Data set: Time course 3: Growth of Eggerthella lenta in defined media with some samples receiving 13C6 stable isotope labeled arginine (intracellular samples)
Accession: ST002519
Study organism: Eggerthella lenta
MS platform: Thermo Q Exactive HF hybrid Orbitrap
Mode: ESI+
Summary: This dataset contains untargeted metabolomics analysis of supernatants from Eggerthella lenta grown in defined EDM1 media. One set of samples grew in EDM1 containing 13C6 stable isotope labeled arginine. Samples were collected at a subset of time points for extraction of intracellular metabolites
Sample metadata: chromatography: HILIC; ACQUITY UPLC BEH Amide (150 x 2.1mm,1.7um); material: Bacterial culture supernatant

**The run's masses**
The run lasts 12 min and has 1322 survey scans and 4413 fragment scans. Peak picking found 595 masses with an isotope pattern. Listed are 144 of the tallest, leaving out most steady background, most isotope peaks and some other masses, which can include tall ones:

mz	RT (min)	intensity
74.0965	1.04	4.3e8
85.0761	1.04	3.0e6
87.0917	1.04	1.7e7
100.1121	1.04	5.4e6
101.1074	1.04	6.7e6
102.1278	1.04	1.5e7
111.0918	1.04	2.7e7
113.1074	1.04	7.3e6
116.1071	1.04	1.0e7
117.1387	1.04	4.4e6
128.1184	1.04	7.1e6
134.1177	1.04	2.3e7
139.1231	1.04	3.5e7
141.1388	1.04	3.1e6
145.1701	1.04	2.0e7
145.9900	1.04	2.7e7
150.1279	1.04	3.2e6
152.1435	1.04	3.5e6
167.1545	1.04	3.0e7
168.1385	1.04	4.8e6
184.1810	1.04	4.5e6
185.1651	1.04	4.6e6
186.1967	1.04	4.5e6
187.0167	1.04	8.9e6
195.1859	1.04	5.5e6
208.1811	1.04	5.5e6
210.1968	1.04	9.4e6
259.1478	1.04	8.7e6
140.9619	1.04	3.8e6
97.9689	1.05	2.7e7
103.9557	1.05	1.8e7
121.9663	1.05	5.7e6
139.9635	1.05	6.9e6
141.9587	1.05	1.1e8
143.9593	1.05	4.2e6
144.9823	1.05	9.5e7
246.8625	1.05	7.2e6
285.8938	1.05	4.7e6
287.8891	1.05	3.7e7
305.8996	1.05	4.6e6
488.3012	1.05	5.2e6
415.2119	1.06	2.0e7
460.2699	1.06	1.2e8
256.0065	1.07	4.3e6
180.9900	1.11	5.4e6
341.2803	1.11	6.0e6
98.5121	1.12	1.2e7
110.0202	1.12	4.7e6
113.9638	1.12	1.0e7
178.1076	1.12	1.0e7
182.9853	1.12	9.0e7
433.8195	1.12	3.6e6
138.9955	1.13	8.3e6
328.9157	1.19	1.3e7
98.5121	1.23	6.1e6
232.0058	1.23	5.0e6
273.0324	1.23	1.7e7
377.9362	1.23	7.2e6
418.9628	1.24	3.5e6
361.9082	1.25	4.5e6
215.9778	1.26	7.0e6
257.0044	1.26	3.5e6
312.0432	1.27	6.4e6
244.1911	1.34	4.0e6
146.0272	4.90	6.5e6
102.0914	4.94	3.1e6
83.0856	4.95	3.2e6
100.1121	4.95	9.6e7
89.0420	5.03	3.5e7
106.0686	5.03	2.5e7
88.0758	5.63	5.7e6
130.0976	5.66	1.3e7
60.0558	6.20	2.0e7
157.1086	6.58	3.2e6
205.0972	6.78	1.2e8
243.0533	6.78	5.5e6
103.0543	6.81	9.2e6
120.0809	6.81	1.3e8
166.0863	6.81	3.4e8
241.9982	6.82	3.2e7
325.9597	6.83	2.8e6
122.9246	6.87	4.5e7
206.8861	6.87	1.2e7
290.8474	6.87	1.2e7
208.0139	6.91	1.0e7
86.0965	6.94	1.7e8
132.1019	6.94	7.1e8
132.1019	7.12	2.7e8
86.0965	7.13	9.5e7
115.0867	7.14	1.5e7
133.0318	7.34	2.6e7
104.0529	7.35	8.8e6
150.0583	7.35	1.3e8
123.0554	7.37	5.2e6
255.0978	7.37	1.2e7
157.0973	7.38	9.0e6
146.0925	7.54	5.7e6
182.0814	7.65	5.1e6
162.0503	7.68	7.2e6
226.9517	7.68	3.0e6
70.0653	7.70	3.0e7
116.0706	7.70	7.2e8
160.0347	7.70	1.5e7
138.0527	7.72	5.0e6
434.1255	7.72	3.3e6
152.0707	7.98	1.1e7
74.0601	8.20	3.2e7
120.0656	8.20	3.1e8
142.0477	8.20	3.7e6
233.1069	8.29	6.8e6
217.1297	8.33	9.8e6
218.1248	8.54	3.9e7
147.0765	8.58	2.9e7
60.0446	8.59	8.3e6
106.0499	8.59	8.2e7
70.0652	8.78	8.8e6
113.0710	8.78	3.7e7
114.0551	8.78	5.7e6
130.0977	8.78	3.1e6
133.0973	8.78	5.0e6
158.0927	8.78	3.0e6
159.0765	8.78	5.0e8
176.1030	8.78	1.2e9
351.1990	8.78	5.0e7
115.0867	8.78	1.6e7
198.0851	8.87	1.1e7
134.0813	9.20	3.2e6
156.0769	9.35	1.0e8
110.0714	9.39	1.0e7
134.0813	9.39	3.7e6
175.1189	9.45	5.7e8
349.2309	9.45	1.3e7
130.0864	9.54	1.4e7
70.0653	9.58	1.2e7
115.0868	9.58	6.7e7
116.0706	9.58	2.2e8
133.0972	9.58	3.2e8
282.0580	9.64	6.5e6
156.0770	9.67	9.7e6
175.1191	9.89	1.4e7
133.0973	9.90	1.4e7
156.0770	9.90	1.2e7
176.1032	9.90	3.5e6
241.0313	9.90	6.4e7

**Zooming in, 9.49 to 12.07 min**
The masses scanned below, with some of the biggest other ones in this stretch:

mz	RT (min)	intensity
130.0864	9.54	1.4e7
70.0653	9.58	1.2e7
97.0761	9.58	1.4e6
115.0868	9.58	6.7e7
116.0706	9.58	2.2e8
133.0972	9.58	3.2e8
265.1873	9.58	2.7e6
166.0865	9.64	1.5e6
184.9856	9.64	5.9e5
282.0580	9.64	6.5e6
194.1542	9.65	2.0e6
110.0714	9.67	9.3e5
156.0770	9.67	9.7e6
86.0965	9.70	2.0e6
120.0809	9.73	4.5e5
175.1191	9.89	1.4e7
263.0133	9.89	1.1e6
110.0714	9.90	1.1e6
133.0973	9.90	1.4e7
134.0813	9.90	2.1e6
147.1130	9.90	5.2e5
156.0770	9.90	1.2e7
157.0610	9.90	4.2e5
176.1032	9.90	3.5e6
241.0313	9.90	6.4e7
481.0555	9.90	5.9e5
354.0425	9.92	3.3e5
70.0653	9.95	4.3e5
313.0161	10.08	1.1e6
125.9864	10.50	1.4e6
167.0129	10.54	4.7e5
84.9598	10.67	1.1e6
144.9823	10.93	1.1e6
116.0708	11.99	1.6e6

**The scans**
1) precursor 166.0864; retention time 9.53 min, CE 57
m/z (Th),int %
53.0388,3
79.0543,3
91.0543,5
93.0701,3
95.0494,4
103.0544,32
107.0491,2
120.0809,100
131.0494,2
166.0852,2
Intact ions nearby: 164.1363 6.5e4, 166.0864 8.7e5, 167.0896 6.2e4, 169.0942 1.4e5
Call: [M+H]+, C9H11NO2, NC(Cc1ccccc1)C(=O)O, Phenylalanine [level 2]. Compound class: Organic acids and derivatives / Carboxylic acids and derivatives.
Peak assignments:
- 53.0388: C4H5+
- 79.0543: C6H7+ (piece *c1ccccc1)
- 91.0543: C7H7+ benzyl/tropylium
- 93.0701: C7H9+ (piece *Cc1ccccc1)
- 95.0494: C6H7O+ (C3H5NO lost)
- 103.0544: C8H7+ (CH5NO2 lost)
- 107.0491: C7H7O+ (C2H5NO lost)
- 120.0809: C8H10N+ phenylalanine immonium
- 166.0852: C9H12NO2+ precursor

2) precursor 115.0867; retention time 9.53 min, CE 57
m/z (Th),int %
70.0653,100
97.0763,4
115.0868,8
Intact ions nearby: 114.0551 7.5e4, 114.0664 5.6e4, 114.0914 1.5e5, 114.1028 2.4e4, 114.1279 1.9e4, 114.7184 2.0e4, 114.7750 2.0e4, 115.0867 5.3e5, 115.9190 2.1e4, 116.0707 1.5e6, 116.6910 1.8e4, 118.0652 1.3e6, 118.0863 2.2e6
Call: Ion formula C5H11N2O+; adduct and structure open. Confidence 1.00. Class: Carboxylic acids and derivatives.
Ranked candidates:
- 34% 3-aminopiperidin-2-one, NC1CCCNC1=O as [M+H]+
- 28% Ornithine, NCCCC(N)C(=O)O as [M+H-H2O]+
- 7% prolinamide, NC(=O)C1CCCN1 as [M+H]+
- 31% other
Peak assignments:
- 70.0653: C4H8N+ (CH3NO lost)
- 97.0763: C5H9N2+ (H2O lost)
- 115.0868: C5H11N2O+ precursor

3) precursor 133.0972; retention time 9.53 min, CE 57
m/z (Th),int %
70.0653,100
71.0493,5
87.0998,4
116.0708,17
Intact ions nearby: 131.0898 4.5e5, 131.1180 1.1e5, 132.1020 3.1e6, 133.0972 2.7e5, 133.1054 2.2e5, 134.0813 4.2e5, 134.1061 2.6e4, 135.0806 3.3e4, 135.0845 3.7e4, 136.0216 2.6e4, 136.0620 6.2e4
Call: Ion formula C5H13N2O2+; adduct and structure open. Confidence 1.00.
Peak assignments:
- 70.0653: C4H8N+ (CH5NO2 lost)
- 71.0493: C4H7O+ (CH6N2O lost)
- 116.0708: C5H10NO2+ (NH3 lost)

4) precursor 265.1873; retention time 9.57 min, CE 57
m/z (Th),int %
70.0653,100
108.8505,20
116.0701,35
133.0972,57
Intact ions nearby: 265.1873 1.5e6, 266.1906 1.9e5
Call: Comes out with scan 3, and the two masses fit one molecule, C5H12N2O2, as [M+H]+ there and [2M+H]+ here. That would make the ion C10H25N4O4+.
Peak assignments:
- 70.0653: C4H8N+
- 116.0701: C5H10NO2+
- 133.0972: C5H13N2O2+

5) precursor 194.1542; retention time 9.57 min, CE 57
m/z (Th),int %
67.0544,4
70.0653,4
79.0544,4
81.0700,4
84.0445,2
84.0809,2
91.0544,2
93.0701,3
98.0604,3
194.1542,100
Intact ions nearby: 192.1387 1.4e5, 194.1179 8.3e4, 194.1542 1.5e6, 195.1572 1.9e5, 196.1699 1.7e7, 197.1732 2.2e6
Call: Ion C12H20NO+, likely [M+H]+ of C12H19NO; structure open. Confidence 0.86.
Ranked candidates for C12H19NO [M+H]+:
- 15% 1-azatricyclo[7.3.1.05,13]tridecan-2-one, O=C1CCC2CCCC3CCCN1C32
- 6% 4-methyl-9-azatricyclo[7.3.0.03,5]dodecan-8-one, CC1C2CCC(=O)N3CCCC3CC12
- 5% C=CCC1CCCC(=O)N2CCCC12
- 74% other
Peak assignments:
- 67.0544: C5H7+
- 70.0653: C4H8N+
- 79.0544: C6H7+
- 81.0700: C6H9+
- 84.0445: C4H6NO+
- 84.0809: C5H10N+
- 91.0544: C7H7+
- 93.0701: C7H9+
- 98.0604: C5H8NO+ (C7H12 lost)
- 194.1542: C12H20NO+ precursor

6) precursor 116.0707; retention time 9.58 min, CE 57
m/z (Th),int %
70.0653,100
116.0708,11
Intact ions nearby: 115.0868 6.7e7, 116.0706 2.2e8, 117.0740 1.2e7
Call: Appears at about the same time as scan 3, and together they fit one molecule, C5H12N2O2, as [M+H]+ there and [M+H-NH3]+ here. So this ion is probably C5H10NO2+.
Peak assignments:
- 70.0653: C4H8N+ (CH2O2 lost)
- 116.0708: C5H10NO2+ precursor

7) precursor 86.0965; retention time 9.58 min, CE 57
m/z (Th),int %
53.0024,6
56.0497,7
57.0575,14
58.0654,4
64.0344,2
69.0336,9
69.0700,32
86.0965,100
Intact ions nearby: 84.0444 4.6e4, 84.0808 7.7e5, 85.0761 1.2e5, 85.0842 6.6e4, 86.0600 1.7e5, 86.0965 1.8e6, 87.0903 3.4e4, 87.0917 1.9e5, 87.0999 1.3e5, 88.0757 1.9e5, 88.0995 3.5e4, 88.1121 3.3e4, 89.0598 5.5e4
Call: Ion formula C5H12N+; adduct and structure open. Confidence 1.00.
Peak assignments:
- 56.0497: C3H6N+ (C2H6 lost)
- 58.0654: C3H8N+ (C2H4 lost)
- 69.0700: C5H9+ (NH3 lost)
- 86.0965: C5H12N+ precursor

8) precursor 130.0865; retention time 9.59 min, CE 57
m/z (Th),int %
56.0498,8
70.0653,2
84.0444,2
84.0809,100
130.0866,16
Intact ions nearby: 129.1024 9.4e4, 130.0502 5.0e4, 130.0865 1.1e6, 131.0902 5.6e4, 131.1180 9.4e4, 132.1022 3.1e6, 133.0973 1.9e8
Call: Ion formula C6H12NO2+; adduct and structure open. Confidence 1.00. Class: Carboxylic acids and derivatives.
Peak assignments:
- 56.0498: C3H6N+ (C3H6O2 lost)
- 84.0809: C5H10N+ (CH2O2 lost)
- 130.0866: C6H12NO2+ precursor

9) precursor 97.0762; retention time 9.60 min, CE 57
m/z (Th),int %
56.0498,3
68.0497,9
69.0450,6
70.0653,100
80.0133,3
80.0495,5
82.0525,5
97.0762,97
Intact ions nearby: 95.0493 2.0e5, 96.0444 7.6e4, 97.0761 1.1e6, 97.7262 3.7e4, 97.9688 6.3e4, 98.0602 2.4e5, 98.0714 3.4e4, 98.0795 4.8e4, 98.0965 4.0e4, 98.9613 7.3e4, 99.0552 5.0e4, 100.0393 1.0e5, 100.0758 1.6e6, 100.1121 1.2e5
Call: Ion formula C5H9N2+; adduct and structure open. Confidence 1.00.
Ranked candidates for C5H8N2 [M+H]+:
- 7% 5-ethyl-1H-imidazole, CCc1cnc[nH]1
- 4% 4,5-dimethyl-1H-imidazole, Cc1nc[nH]c1C
- 89% other
Peak assignments:
- 68.0497: C4H6N+ (CH3N lost)
- 69.0450: C3H5N2+ (C2H4 lost)
- 70.0653: C4H8N+ (HCN lost)
- 80.0495: C5H6N+ (NH3 lost)
- 97.0762: C5H9N2+ precursor

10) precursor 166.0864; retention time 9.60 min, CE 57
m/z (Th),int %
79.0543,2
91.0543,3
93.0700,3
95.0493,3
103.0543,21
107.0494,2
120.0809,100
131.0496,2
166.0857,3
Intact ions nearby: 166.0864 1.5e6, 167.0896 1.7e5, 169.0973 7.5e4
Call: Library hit: Phenylalanine; C9H11NO2; [M+H]+; NC(Cc1ccccc1)C(=O)O. (Organic acids and derivatives / Carboxylic acids and derivatives).
Peak assignments:
- 79.0543: C6H7+ (C3H5NO2 lost)
- 91.0543: C7H7+ (C2H5NO2 lost)
- 93.0700: C7H9+ (C2H3NO2 lost)
- 103.0543: C8H7+ (CH5NO2 lost)
- 107.0494: C7H7O+ (C2H5NO lost)
- 120.0809: C8H10N+ (CH2O2 lost)
- 131.0496: C9H7O+ (H2O + NH3 lost)
- 166.0857: C9H12NO2+ precursor

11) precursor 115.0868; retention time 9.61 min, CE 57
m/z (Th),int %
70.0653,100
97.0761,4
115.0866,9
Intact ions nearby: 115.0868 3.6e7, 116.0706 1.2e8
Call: Ion formula C5H11N2O+; adduct and structure open. May be an in-source fragment. Confidence 1.00.
Peak assignments:
- 70.0653: C4H8N+ (CH3NO lost)
- 97.0761: C5H9N2+ (H2O lost)
- 115.0866: C5H11N2O+ precursor

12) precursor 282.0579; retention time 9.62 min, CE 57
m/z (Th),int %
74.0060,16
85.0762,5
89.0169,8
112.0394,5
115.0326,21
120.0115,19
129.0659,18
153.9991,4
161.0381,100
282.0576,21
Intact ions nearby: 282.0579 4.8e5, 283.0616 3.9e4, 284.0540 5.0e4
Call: Ion C8H16N3O4S2+, likely [M+H]+ of C8H15N3O4S2; structure open. Confidence 0.99.
Ranked candidates for C8H15N3O4S2 [M+H]+:
- 18% CC(N)=NC(CSSCC(N)C(=O)O)C(=O)O (in silico)
- 6% NC=CC(N)(CSSCC(N)C(=O)O)C(=O)O
- 76% other
Peak assignments:
- 74.0060: C2H4NS+
- 85.0762: C4H9N2+
- 89.0169: C2H5N2S+
- 112.0394: C5H6NO2+
- 115.0326: C4H7N2S+
- 120.0115: C3H6NO2S+
- 129.0659: C5H9N2O2+
- 161.0381: C5H9N2O2S+
- 282.0576: C8H16N3O4S2+ precursor

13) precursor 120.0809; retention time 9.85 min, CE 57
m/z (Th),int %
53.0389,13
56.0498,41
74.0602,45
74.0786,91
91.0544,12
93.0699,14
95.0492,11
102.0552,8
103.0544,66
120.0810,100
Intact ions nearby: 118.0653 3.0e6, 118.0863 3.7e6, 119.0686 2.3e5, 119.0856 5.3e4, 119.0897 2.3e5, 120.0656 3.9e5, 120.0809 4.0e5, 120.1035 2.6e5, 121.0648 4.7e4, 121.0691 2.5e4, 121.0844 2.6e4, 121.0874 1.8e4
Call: Ion formula C8H10N+; adduct and structure open. May be an in-source fragment. The spectrum may be mixed.

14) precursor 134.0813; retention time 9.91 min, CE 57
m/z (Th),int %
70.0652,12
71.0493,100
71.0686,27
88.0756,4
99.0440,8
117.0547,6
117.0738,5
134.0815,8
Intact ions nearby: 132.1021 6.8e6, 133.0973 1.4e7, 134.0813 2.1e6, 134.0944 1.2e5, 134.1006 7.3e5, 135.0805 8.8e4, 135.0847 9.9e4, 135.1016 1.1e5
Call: Ion C5H12NO3+, likely [M+H]+ of C5H11NO3; structure open. Confidence 0.94. Class: Carboxylic acids and derivatives.
Ranked candidates for C5H11NO3 [M+H]+:
- 17% 5-amino-2-hydroxypentanoic acid, NCCCC(O)C(=O)O
- 6% NC(CCCO)C(=O)O
- 77% other
Peak assignments:
- 70.0652: C4H8N+ (CH2O2 + H2O lost)
- 71.0493: C4H7O+ (CH5NO2 lost)
- 88.0756: C4H10NO+ (CH2O2 lost)
- 99.0440: C5H7O2+ (H2O + NH3 lost)
- 117.0547: C5H9O3+ (NH3 lost)
- 134.0815: C5H12NO3+ precursor

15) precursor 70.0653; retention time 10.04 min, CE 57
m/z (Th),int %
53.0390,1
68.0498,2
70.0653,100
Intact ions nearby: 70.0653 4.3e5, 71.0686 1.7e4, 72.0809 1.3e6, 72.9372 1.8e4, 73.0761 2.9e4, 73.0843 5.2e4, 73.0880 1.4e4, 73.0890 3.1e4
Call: Ion formula C4H8N+; adduct and structure open. May be an in-source fragment.

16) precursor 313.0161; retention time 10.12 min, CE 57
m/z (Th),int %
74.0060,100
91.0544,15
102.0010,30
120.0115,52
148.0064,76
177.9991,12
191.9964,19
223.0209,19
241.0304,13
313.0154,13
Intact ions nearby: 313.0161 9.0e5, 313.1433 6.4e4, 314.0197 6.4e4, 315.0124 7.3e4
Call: Ion C8H13N2O7S2+, likely [M+H]+ of C8H12N2O7S2; structure open. Confidence 0.99. Class: Carboxylic acids and derivatives.
Ranked candidates for C8H12N2O7S2 [M+H]+:
- 46% NC(CSSCC(NC(=O)C(=O)O)C(=O)O)C(=O)O
- 5% NC(CSSCC(N)C(=O)OC(=O)O)C(=O)OC=O
- 49% other
Peak assignments:
- 74.0060: C2H4NS+
- 91.0544: C7H7+
- 102.0010: C3H4NOS+
- 120.0115: C3H6NO2S+
- 148.0064: C4H6NO3S+
- 191.9964: C5H6NO5S+
- 223.0209: C6H11N2O3S2+ (C2H2O4 lost)
- 313.0154: C8H13N2O7S2+ precursor

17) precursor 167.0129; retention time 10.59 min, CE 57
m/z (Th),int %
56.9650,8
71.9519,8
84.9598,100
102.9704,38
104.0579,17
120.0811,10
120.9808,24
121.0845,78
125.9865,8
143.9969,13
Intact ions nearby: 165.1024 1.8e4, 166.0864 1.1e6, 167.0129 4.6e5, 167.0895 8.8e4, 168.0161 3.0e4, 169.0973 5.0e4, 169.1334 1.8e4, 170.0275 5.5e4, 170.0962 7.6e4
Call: Unknown.

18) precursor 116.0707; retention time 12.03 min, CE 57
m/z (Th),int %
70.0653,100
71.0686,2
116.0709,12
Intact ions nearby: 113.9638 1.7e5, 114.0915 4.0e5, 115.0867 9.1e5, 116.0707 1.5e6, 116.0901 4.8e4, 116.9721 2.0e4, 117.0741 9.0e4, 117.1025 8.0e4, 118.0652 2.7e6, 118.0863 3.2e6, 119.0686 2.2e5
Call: C5H9NO2, seen as [M+H]+; assigned to Proline, O=C(O)C1CCCN1. Confidence 0.92. Class: Carboxylic acids and derivatives.
Ranked candidates for C5H9NO2 [M+H]+:
- 92% Proline, O=C(O)C1CCCN1
- 8% other
Peak assignments:
- 70.0653: C4H8N+ pyrrolinium (proline/pyrrolidine immonium)
- 116.0709: C5H10NO2+ precursor

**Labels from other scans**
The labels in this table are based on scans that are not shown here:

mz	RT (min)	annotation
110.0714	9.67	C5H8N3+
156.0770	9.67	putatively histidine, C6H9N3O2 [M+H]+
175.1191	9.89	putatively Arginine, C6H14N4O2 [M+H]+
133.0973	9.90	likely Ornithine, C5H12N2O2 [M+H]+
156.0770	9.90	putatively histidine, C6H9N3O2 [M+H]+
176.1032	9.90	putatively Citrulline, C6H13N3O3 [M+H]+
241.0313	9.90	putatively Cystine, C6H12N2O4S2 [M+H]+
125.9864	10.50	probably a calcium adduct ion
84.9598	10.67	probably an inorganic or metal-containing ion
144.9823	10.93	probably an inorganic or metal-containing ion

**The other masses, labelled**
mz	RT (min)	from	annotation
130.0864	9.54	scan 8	C6H12NO2+
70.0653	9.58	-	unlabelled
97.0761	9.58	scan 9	C5H9N2+
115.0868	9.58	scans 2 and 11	C5H11N2O+
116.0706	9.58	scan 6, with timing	probably [M+H-NH3]+ of the molecule that gives 133.0972 (C5H12N2O2)
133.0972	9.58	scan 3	C5H13N2O2+, which with 265.1873 and 116.0706 fits [M+H]+ of C5H12N2O2
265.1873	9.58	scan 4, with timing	probably [2M+H]+ of the molecule that gives 133.0972 (C5H12N2O2)
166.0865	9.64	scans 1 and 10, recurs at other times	putatively Phenylalanine, C9H11NO2 [M+H]+ (perhaps background, or a peak's tail)
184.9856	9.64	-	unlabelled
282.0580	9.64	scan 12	probably C8H15N3O4S2 [M+H]+
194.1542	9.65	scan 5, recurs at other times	probably C12H19NO [M+H]+ (perhaps background, or a peak's tail)
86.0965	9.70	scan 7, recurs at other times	C5H12N+ (perhaps background, or a peak's tail)
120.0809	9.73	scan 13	probably C8H10N+ (the spectrum may be mixed)
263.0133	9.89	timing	probably [M+Na]+ of the molecule that gives 241.0313 (putatively Cystine)
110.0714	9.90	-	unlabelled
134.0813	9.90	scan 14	probably C5H11NO3 [M+H]+
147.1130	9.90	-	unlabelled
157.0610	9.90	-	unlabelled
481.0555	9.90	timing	probably [2M+H]+ of the molecule that gives 241.0313 (putatively Cystine)
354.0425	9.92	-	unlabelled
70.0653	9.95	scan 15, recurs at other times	probably C4H8N+ (perhaps background, or a peak's tail)
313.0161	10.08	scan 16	probably C8H12N2O7S2 [M+H]+
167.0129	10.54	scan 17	unlabelled
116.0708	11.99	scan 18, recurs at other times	Proline, C5H9NO2 [M+H]+ (perhaps background, or a peak's tail)

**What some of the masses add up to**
- At 9.58 min, 3 masses probably come from one molecule, C5H12N2O2: 133.0972 [M+H]+, 265.1873 [2M+H]+ and 116.0706 [M+H-NH3]+.
- At 9.90 min, 3 masses probably come from one molecule, putatively Cystine (C6H12N2O4S2): 241.0313 [M+H]+, 263.0133 [M+Na]+ and 481.0555 [2M+H]+.